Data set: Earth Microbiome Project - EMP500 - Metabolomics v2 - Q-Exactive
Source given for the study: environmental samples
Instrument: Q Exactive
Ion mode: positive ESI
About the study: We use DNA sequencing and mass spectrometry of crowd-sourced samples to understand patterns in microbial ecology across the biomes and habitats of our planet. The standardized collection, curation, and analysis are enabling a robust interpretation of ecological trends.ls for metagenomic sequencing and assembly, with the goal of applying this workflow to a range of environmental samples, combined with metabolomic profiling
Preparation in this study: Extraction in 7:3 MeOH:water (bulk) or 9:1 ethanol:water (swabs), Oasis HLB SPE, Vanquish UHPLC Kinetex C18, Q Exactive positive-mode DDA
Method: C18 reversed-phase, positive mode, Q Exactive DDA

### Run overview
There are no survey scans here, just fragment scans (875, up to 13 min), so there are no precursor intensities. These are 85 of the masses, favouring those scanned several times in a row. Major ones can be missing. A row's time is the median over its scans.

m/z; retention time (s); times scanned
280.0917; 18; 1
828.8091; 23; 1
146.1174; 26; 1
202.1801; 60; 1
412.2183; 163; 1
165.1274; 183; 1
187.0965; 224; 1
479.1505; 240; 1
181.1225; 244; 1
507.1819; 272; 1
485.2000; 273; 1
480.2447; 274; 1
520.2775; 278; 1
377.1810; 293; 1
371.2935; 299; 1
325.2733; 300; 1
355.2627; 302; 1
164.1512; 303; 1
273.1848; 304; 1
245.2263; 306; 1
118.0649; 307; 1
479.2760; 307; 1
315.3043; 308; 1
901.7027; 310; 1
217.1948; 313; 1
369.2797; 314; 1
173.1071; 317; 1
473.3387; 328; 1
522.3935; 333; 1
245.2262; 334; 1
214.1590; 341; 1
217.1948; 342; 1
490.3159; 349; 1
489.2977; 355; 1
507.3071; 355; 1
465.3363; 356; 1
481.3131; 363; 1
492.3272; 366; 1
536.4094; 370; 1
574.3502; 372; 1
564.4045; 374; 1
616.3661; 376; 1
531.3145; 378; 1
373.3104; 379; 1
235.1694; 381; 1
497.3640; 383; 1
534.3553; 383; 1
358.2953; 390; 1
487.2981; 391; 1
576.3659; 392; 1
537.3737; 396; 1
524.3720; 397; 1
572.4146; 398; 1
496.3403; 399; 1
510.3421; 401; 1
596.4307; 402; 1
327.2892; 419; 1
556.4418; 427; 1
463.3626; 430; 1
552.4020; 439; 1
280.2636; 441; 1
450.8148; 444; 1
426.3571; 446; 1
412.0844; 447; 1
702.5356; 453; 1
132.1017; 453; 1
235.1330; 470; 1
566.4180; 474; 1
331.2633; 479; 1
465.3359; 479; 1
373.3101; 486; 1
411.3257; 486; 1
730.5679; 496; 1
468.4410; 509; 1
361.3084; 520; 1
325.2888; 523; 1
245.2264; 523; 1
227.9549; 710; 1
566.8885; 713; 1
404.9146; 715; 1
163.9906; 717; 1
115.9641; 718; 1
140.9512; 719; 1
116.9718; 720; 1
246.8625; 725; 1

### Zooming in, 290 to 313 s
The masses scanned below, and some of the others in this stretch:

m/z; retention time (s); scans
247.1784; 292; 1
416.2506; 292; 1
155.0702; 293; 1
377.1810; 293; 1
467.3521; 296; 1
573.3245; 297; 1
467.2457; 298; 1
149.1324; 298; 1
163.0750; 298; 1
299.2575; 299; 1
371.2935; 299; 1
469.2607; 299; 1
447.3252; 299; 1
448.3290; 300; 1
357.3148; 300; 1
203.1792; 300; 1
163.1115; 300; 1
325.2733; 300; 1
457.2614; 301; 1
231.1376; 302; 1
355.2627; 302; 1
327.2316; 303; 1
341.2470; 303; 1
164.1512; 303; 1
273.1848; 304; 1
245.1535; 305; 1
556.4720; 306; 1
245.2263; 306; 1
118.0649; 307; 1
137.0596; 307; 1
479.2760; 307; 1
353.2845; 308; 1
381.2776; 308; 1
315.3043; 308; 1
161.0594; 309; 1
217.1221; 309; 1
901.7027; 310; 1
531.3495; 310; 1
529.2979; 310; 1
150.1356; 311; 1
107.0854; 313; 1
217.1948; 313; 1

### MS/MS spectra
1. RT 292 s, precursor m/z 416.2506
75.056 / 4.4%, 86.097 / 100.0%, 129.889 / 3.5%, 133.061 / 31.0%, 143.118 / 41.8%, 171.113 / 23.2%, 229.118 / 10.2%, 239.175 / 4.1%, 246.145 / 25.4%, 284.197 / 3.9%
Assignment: Likely formula C18H33N5O6 ([M+H]+, ion C18H34N5O6+). Estimated probability 0.95.
Annotated peaks:
  75.056 C2H7N2O+
  86.097 C5H12N+
  133.061 C4H9N2O3+
  143.118 C7H15N2O+
  171.113 C8H15N2O2+
  229.118 C10H17N2O4+
  239.175 C13H23N2O2+
  246.145 C10H20N3O4+

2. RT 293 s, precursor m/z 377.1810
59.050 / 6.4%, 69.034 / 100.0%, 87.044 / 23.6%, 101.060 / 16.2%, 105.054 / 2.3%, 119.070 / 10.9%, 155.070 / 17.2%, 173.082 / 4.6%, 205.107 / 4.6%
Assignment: Composition C17H29O9+; not identified further. Estimated probability 0.98.
Annotated peaks:
  59.050 C3H7O+
  69.034 C4H5O+
  87.044 C4H7O2+
  101.060 C5H9O2+
  119.070 C5H11O3+
  155.070 C8H11O3+
  173.082 C8H13O4+
  205.107 C9H17O5+

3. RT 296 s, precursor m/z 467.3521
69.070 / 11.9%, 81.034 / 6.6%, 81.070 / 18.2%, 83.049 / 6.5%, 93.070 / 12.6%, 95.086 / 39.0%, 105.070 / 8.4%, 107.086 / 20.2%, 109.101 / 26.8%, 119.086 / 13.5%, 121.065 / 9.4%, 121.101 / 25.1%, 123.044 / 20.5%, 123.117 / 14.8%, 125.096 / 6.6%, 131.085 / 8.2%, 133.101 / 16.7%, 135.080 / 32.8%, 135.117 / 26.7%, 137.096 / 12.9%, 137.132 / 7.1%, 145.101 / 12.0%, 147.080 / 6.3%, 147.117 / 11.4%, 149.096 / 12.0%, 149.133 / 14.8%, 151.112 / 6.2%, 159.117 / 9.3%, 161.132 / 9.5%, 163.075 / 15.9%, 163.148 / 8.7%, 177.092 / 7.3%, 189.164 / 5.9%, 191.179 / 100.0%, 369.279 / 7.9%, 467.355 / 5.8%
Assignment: Level 3: related to the [M+H-H2O]+ ion of Ursolic acid, CC1CCC2(C(=O)O)CCC3(C)C(=CCC4C5(C)CCC(O)C(C)(C)C5CCC43C)C2C1C, with +CO (+27.9949 Da). (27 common, 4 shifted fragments) Ion formula C31H47O3+. Treat the relationship as a lead only.
Annotated peaks:
  69.070 C5H9+
  81.070 C6H9+
  83.049 C5H7O+
  93.070 C7H9+
  95.086 C7H11+
  105.070 C8H9+
  107.086 C8H11+
  109.101 C8H13+
  119.086 C9H11+
  121.065 C8H9O+
  123.117 C9H15+
  125.096 C8H13O+
  131.085 C10H11+
  133.101 C10H13+
  135.080 C9H11O+
  137.096 C9H13O+
  137.132 C10H17+
  145.101 C11H13+
  147.080 C10H11O+
  147.117 C11H15+
  149.096 C10H13O+
  149.133 C11H17+
  151.112 C10H15O+
  159.117 C12H15+
  161.132 C12H17+
  163.148 C12H19+
  189.164 C14H21+
  191.179 C14H23+
  467.355 C31H47O3+ (precursor)

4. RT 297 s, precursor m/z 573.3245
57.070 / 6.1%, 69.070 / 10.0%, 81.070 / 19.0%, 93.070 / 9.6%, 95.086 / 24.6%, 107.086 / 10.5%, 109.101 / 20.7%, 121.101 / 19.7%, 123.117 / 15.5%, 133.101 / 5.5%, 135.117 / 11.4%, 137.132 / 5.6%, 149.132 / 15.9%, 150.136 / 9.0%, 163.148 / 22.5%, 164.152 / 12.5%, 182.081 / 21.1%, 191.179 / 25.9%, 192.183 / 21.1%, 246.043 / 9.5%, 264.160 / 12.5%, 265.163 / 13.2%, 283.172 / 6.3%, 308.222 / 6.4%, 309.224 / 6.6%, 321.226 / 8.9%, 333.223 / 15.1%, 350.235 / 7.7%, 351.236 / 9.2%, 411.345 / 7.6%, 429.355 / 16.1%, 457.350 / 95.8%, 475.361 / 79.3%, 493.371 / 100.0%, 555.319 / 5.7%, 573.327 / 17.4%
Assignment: Low-mass fragments fit 163.148 C12H19+, 149.132 C11H17+, 137.132 C10H17+, 133.101 C10H13+, 123.117 C9H15+, 109.101 C8H13+, 107.086 C8H11+, 95.086 C7H11+, 93.070 C7H9+, 81.070 C6H9+, 69.070 C5H9+, 57.070 C4H9+. No formula scored well. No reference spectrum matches.

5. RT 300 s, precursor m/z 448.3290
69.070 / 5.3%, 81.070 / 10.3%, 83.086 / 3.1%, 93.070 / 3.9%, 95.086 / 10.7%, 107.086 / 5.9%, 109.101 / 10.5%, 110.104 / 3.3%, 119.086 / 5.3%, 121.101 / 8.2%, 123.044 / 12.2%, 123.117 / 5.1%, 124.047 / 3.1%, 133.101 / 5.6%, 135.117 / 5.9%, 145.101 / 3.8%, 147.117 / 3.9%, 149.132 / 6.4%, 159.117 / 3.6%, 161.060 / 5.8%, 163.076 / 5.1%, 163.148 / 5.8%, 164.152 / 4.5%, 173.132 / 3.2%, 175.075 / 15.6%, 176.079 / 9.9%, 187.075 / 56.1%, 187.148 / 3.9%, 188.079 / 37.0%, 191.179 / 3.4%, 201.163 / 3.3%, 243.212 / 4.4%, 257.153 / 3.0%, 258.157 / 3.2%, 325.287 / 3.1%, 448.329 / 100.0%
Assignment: Low-mass fragments fit 163.148 C12H19+, 159.117 C12H15+, 149.132 C11H17+, 147.117 C11H15+, 145.101 C11H13+, 133.101 C10H13+, 123.117 C9H15+, 123.044 C7H7O2+, 119.086 C9H11+, 109.101 C8H13+, 107.086 C8H11+, 95.086 C7H11+, 93.070 C7H9+, 83.086 C6H11+, 81.070 C6H9+, 69.070 C5H9+. No formula scored well. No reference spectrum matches.

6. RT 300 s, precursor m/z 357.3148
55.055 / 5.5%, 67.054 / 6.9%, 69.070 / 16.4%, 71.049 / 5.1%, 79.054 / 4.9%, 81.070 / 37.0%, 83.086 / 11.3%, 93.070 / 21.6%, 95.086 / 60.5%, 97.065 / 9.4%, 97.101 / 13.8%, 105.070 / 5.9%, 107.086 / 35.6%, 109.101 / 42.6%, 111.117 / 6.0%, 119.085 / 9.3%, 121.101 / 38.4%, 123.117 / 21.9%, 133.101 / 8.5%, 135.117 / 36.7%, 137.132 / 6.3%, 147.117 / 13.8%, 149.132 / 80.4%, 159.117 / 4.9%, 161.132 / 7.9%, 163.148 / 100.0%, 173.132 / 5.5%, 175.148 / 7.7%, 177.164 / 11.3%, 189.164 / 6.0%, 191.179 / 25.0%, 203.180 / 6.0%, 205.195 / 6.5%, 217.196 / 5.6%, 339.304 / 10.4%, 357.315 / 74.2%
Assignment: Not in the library, but it fragments like 17(21)-Hopen-6-one (CC(C)C1=C2CCC3(C)C(CCC4C5(C)CCCC(C)(C)C5C(=O)CC43C)C2(C)CC1) offset by -68.0626 = -C5H8. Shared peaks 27, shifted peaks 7. Formula C25H40O, [M+H]+. Reads as a prenyl unit removed. Treat the relationship as a lead only.
Annotated peaks:
  55.055 C4H7+
  67.054 C5H7+
  69.070 C5H9+
  79.054 C6H7+
  81.070 C6H9+
  83.086 C6H11+
  93.070 C7H9+
  95.086 C7H11+
  97.065 C6H9O+
  97.101 C7H13+
  105.070 C8H9+
  107.086 C8H11+
  109.101 C8H13+
  111.117 C8H15+
  119.085 C9H11+
  123.117 C9H15+
  133.101 C10H13+
  137.132 C10H17+
  147.117 C11H15+
  149.132 C11H17+
  159.117 C12H15+
  161.132 C12H17+
  163.148 C12H19+
  173.132 C13H17+
  175.148 C13H19+
  177.164 C13H21+
  189.164 C14H21+
  191.179 C14H23+
  203.180 C15H23+
  205.195 C15H25+
  217.196 C16H25+
  339.304 C25H39+ loss of H2O
  357.315 C25H41O+ (precursor)

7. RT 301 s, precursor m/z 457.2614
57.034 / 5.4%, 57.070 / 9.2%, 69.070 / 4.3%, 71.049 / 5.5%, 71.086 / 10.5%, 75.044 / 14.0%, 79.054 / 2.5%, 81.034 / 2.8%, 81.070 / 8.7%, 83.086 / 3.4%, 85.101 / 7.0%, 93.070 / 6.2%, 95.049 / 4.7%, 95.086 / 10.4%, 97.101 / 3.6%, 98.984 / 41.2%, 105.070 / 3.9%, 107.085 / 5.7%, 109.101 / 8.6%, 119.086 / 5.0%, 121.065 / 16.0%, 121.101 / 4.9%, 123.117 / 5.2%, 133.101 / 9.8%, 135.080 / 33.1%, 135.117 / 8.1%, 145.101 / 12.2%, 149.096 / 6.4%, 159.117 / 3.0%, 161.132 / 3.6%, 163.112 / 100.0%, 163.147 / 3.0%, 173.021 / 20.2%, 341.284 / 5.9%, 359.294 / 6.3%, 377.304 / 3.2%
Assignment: Low-mass fragments fit 163.112 C11H15O+, 149.096 C10H13O+, 145.101 C11H13+, 135.080 C9H11O+, 133.101 C10H13+, 123.117 C9H15+, 121.065 C8H9O+, 109.101 C8H13+, 107.085 C8H11+, 95.086 C7H11+, 93.070 C7H9+, 85.101 C6H13+, 81.070 C6H9+, 75.044 C3H7O2+, 71.086 C5H11+, 71.049 C4H7O+, 57.070 C4H9+, 57.034 C3H5O+. No formula scored well. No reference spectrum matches.

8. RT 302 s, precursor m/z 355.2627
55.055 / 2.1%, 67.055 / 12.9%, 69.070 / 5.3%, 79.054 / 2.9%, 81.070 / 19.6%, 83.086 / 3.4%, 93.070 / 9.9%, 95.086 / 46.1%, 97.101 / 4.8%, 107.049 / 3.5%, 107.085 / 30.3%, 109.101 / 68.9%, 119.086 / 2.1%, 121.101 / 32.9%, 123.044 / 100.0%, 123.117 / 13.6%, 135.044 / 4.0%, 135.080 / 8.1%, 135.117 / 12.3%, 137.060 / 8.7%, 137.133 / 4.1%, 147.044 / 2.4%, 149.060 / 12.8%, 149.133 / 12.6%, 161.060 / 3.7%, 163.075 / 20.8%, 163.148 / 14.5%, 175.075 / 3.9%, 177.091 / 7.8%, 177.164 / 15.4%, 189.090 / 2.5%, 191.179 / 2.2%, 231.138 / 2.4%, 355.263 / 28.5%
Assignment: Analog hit: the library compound | CC(C)=CCCC(C)=CCCC(C)=CCC=C(C)CCc1cc(O)ccc1O | [M+H]+ | delta -28.0313 | -C2H4. 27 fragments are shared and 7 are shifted. That gives C24H34O2 ([M+H]+). The formula is firmer than the structure.
Annotated peaks:
  55.055 C4H7+
  67.055 C5H7+
  69.070 C5H9+
  79.054 C6H7+
  81.070 C6H9+
  83.086 C6H11+
  93.070 C7H9+
  95.086 C7H11+
  97.101 C7H13+
  107.085 C8H11+
  109.101 C8H13+
  119.086 C9H11+
  123.044 C7H7O2+
  123.117 C9H15+
  135.044 C8H7O2+
  137.060 C8H9O2+
  137.133 C10H17+
  147.044 C9H7O2+
  149.060 C9H9O2+
  149.133 C11H17+
  161.060 C10H9O2+
  163.075 C10H11O2+
  163.148 C12H19+
  175.075 C11H11O2+
  177.091 C11H13O2+
  177.164 C13H21+
  189.090 C12H13O2+
  191.179 C14H23+
  231.138 C15H19O2+
  355.263 C24H35O2+ (precursor)

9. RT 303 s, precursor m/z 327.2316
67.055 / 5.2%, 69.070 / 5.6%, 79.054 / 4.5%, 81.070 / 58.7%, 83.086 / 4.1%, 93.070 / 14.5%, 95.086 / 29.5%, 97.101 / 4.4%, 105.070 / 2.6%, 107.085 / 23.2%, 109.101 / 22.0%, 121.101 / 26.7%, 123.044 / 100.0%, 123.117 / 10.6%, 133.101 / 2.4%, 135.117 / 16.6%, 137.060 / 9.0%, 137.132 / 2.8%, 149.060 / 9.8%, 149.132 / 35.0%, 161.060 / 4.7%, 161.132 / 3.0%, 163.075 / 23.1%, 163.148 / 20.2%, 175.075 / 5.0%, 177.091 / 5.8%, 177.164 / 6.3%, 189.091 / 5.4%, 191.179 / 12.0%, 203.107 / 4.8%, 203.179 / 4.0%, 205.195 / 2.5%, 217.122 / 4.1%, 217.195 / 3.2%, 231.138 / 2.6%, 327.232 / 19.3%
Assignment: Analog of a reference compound (CC(C)=CCCC(C)=CCCC(C)=CCC=C(C)CCc1cc(O)ccc1O); mass difference -56.0626, -C4H8. 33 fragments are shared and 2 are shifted. That gives C22H30O2 ([M+H]+). The scaffold is a hypothesis.
Annotated peaks:
  67.055 C5H7+
  79.054 C6H7+
  81.070 C6H9+
  83.086 C6H11+
  93.070 C7H9+
  95.086 C7H11+
  97.101 C7H13+
  105.070 C8H9+
  107.085 C8H11+
  109.101 C8H13+
  123.044 C7H7O2+
  123.117 C9H15+
  133.101 C10H13+
  137.060 C8H9O2+
  137.132 C10H17+
  149.060 C9H9O2+
  149.132 C11H17+
  161.060 C10H9O2+
  163.075 C10H11O2+
  163.148 C12H19+
  175.075 C11H11O2+
  177.091 C11H13O2+
  177.164 C13H21+
  189.091 C12H13O2+
  191.179 C14H23+
  203.107 C13H15O2+
  203.179 C15H23+
  205.195 C15H25+
  217.122 C14H17O2+
  231.138 C15H19O2+ loss of C7H12
  327.232 C22H31O2+ (precursor)

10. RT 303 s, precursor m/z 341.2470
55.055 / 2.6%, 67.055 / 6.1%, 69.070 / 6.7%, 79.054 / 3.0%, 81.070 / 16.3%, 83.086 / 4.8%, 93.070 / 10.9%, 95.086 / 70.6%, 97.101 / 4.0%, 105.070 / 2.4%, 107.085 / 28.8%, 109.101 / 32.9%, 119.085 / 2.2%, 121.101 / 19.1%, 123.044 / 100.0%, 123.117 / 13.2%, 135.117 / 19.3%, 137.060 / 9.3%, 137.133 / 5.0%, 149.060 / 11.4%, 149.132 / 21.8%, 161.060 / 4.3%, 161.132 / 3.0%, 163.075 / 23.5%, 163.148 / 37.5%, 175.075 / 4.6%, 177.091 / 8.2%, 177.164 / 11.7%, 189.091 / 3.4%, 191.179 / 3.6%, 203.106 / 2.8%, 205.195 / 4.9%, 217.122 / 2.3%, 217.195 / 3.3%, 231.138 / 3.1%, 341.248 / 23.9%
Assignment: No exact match. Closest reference: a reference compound, CC(C)=CCCC(C)=CCCC(C)=CCC=C(C)CCc1cc(O)ccc1O ([M+H]+ 383.2945), shifted by -42.0470 (-C3H6). 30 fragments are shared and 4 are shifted. Ion C23H33O2+, neutral C23H32O2. The formula is firmer than the structure.
Annotated peaks:
  55.055 C4H7+
  67.055 C5H7+
  69.070 C5H9+
  79.054 C6H7+
  81.070 C6H9+
  83.086 C6H11+
  93.070 C7H9+
  95.086 C7H11+
  97.101 C7H13+
  105.070 C8H9+
  107.085 C8H11+
  109.101 C8H13+
  119.085 C9H11+
  123.044 C7H7O2+
  123.117 C9H15+
  137.060 C8H9O2+
  137.133 C10H17+
  149.060 C9H9O2+
  149.132 C11H17+
  161.060 C10H9O2+
  163.075 C10H11O2+
  163.148 C12H19+
  175.075 C11H11O2+
  177.091 C11H13O2+
  177.164 C13H21+
  189.091 C12H13O2+
  191.179 C14H23+
  203.106 C13H15O2+
  205.195 C15H25+
  217.122 C14H17O2+
  217.195 C16H25+
  231.138 C15H19O2+
  341.248 C23H33O2+ (precursor)

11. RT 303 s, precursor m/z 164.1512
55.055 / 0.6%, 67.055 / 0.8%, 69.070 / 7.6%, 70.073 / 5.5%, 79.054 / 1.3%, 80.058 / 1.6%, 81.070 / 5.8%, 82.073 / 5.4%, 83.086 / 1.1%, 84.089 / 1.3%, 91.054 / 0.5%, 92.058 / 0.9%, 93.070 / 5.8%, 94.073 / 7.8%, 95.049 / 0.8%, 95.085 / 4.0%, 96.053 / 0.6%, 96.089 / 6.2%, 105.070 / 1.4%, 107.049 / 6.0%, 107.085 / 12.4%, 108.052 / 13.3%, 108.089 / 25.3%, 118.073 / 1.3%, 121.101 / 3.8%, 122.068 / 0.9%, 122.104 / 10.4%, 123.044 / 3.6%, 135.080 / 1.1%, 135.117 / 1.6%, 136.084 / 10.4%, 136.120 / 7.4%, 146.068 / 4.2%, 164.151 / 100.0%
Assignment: Composition C12H19+; not identified further. The selected precursor is its M+1 isotope peak.

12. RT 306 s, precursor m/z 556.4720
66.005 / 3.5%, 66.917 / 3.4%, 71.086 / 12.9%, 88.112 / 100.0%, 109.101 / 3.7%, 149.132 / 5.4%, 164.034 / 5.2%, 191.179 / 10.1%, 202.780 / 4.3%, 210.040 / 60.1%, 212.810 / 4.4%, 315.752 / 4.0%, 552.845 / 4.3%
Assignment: Tentative composition C36H62NO3+. Estimated probability 0.76.
Annotated peaks:
  71.086 C5H11+
  88.112 C5H14N+
  149.132 C11H17+
  164.034 C8H6NO3+
  191.179 C14H23+

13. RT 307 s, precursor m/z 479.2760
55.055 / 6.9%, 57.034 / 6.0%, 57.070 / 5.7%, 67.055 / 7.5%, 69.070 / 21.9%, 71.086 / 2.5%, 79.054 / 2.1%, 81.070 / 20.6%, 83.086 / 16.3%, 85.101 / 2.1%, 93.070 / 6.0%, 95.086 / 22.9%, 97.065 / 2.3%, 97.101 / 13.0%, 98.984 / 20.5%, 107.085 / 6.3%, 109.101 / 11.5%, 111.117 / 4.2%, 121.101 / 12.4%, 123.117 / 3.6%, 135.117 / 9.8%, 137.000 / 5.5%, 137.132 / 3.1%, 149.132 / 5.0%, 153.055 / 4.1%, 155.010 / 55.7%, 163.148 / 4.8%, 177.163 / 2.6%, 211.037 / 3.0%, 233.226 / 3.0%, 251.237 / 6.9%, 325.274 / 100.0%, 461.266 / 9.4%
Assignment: Composition C23H44O8P+; not identified further. Estimated probability 0.91.
Annotated peaks:
  55.055 C4H7+
  57.034 C3H5O+
  57.070 C4H9+
  67.055 C5H7+
  69.070 C5H9+
  81.070 C6H9+
  83.086 C6H11+
  93.070 C7H9+
  95.086 C7H11+
  97.101 C7H13+
  98.984 H4O4P+
  107.085 C8H11+
  109.101 C8H13+
  111.117 C8H15+
  137.000 C3H6O4P+
  149.132 C11H17+
  153.055 C8H9O3+
  155.010 C3H8O5P+
  163.148 C12H19+
  251.237 C17H31O+
  325.274 C20H37O3+
  461.266 C23H42O7P+ loss of H2O

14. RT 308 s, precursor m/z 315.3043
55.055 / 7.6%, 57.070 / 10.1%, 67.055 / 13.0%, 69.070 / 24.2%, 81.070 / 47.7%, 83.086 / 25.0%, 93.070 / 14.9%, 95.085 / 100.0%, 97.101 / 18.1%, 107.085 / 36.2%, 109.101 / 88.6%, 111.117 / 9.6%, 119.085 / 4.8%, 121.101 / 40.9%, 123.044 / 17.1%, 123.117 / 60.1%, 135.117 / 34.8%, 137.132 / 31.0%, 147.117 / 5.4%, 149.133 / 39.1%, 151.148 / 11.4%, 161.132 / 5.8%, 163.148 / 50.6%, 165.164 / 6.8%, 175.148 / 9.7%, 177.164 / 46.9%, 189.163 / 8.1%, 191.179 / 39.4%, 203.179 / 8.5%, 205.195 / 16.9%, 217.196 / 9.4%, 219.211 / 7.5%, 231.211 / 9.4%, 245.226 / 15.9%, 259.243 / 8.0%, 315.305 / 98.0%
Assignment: Composition C23H39+; not identified further. Estimated probability 0.99.
Annotated peaks:
  55.055 C4H7+
  57.070 C4H9+
  67.055 C5H7+
  69.070 C5H9+
  81.070 C6H9+
  83.086 C6H11+
  93.070 C7H9+
  95.085 C7H11+
  97.101 C7H13+
  107.085 C8H11+
  109.101 C8H13+
  111.117 C8H15+
  119.085 C9H11+
  123.117 C9H15+
  137.132 C10H17+
  147.117 C11H15+
  149.133 C11H17+
  151.148 C11H19+
  161.132 C12H17+
  163.148 C12H19+
  165.164 C12H21+
  175.148 C13H19+
  177.164 C13H21+
  189.163 C14H21+
  191.179 C14H23+
  203.179 C15H23+
  205.195 C15H25+
  217.196 C16H25+ loss of C7H14
  219.211 C16H27+ loss of C7H12
  231.211 C17H27+ loss of C6H12
  245.226 C18H29+ loss of C5H10
  259.243 C19H31+ loss of C4H8
  315.305 C23H39+ (precursor)

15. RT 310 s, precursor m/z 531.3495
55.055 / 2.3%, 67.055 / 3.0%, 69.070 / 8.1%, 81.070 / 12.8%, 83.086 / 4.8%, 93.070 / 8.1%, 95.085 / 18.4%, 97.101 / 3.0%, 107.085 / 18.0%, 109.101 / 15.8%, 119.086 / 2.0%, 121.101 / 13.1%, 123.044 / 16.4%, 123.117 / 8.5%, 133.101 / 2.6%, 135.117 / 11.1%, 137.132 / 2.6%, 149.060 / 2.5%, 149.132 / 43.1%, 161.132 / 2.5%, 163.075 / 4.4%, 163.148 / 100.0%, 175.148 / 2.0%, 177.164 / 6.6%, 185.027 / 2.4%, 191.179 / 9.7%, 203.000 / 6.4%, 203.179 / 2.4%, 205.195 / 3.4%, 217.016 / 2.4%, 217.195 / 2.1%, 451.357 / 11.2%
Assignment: Candidate ion formulas, none certain: C32H51O4S+ 0.81. Top candidate: [M+H]+ of C32H50O4S. Assuming C32H51O4S+: fragment formulas: 451.357 C31H47O2+, 191.179 C14H23+, 177.164 C13H21+, 163.148 C12H19+, 163.075 C10H11O2+, 149.132 C11H17+, 123.117 C9H15+, 123.044 C7H7O2+, 109.101 C8H13+, 107.085 C8H11+, 95.085 C7H11+, 93.070 C7H9+, 83.086 C6H11+, 81.070 C6H9+, 69.070 C5H9+. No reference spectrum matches.

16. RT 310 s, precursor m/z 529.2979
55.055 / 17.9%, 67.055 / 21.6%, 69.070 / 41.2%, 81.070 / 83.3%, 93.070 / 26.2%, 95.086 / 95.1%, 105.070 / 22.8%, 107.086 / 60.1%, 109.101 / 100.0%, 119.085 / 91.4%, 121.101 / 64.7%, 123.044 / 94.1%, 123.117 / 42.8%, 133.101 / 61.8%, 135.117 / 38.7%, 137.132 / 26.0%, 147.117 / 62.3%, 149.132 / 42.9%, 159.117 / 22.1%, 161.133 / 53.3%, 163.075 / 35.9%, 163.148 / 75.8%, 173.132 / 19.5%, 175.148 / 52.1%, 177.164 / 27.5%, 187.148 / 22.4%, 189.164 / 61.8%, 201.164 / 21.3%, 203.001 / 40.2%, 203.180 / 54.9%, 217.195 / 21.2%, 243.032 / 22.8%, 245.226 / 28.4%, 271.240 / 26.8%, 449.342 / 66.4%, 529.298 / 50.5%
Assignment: Tentative composition C31H45O5S+. Estimated probability 0.70.
Annotated peaks:
  55.055 C4H7+
  67.055 C5H7+
  69.070 C5H9+
  81.070 C6H9+
  93.070 C7H9+
  95.086 C7H11+
  105.070 C8H9+
  107.086 C8H11+
  109.101 C8H13+
  119.085 C9H11+
  123.044 C7H7O2+
  123.117 C9H15+
  133.101 C10H13+
  137.132 C10H17+
  147.117 C11H15+
  149.132 C11H17+
  159.117 C12H15+
  161.133 C12H17+
  163.075 C10H11O2+
  163.148 C12H19+
  173.132 C13H17+
  175.148 C13H19+
  177.164 C13H21+
  187.148 C14H19+
  189.164 C14H21+
  201.164 C15H21+
  203.001 C7H7O5S+
  203.180 C15H23+
  217.195 C16H25+
  243.032 C10H11O5S+
  245.226 C18H29+
  449.342 C31H45O2+ loss of SO3
  529.298 C31H45O5S+ (precursor)

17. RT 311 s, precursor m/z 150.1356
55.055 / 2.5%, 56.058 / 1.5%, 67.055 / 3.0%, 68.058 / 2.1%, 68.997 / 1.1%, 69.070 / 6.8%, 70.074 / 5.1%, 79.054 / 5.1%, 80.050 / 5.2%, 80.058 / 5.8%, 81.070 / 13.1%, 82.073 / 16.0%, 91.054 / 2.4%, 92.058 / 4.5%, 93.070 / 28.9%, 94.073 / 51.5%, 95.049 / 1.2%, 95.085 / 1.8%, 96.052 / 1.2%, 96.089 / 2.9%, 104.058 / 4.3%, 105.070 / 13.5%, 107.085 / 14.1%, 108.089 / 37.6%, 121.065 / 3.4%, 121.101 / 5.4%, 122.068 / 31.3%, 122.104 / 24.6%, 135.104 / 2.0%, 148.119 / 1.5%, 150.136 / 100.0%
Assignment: Composition C11H17+; not identified further. The selected precursor is its M+1 isotope peak.

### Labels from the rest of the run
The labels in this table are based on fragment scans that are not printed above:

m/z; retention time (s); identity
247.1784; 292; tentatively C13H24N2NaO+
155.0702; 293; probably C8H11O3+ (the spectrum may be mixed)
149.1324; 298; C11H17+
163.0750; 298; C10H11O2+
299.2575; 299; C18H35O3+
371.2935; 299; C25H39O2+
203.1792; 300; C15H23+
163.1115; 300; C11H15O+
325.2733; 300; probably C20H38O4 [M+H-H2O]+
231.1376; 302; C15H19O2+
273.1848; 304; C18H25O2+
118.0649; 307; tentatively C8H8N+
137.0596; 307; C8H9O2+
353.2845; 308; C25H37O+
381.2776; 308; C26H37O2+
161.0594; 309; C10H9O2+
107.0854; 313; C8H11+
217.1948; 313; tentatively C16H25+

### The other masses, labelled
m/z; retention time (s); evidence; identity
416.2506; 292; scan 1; probably C18H33N5O6 [M+H]+
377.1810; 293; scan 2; C17H29O9+
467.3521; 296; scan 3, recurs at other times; C31H47O3+ (perhaps background, or a peak's tail)
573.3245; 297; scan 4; unlabelled
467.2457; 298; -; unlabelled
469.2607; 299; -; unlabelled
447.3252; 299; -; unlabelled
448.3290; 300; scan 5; unlabelled
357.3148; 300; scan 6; probably C25H40O [M+H]+
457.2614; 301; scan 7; unlabelled
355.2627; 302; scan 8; probably C24H34O2 [M+H]+
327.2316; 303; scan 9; probably C22H30O2 [M+H]+
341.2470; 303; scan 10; probably C23H32O2 [M+H]+
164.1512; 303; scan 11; perhaps an isotope peak of C12H19+
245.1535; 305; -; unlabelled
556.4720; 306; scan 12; tentatively C36H62NO3+
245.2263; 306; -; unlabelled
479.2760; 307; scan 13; C23H44O8P+
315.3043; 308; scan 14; C23H39+
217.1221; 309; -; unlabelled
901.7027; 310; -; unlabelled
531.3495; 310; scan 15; unlabelled
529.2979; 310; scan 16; tentatively C31H45O5S+
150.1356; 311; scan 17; perhaps an isotope peak of C11H17+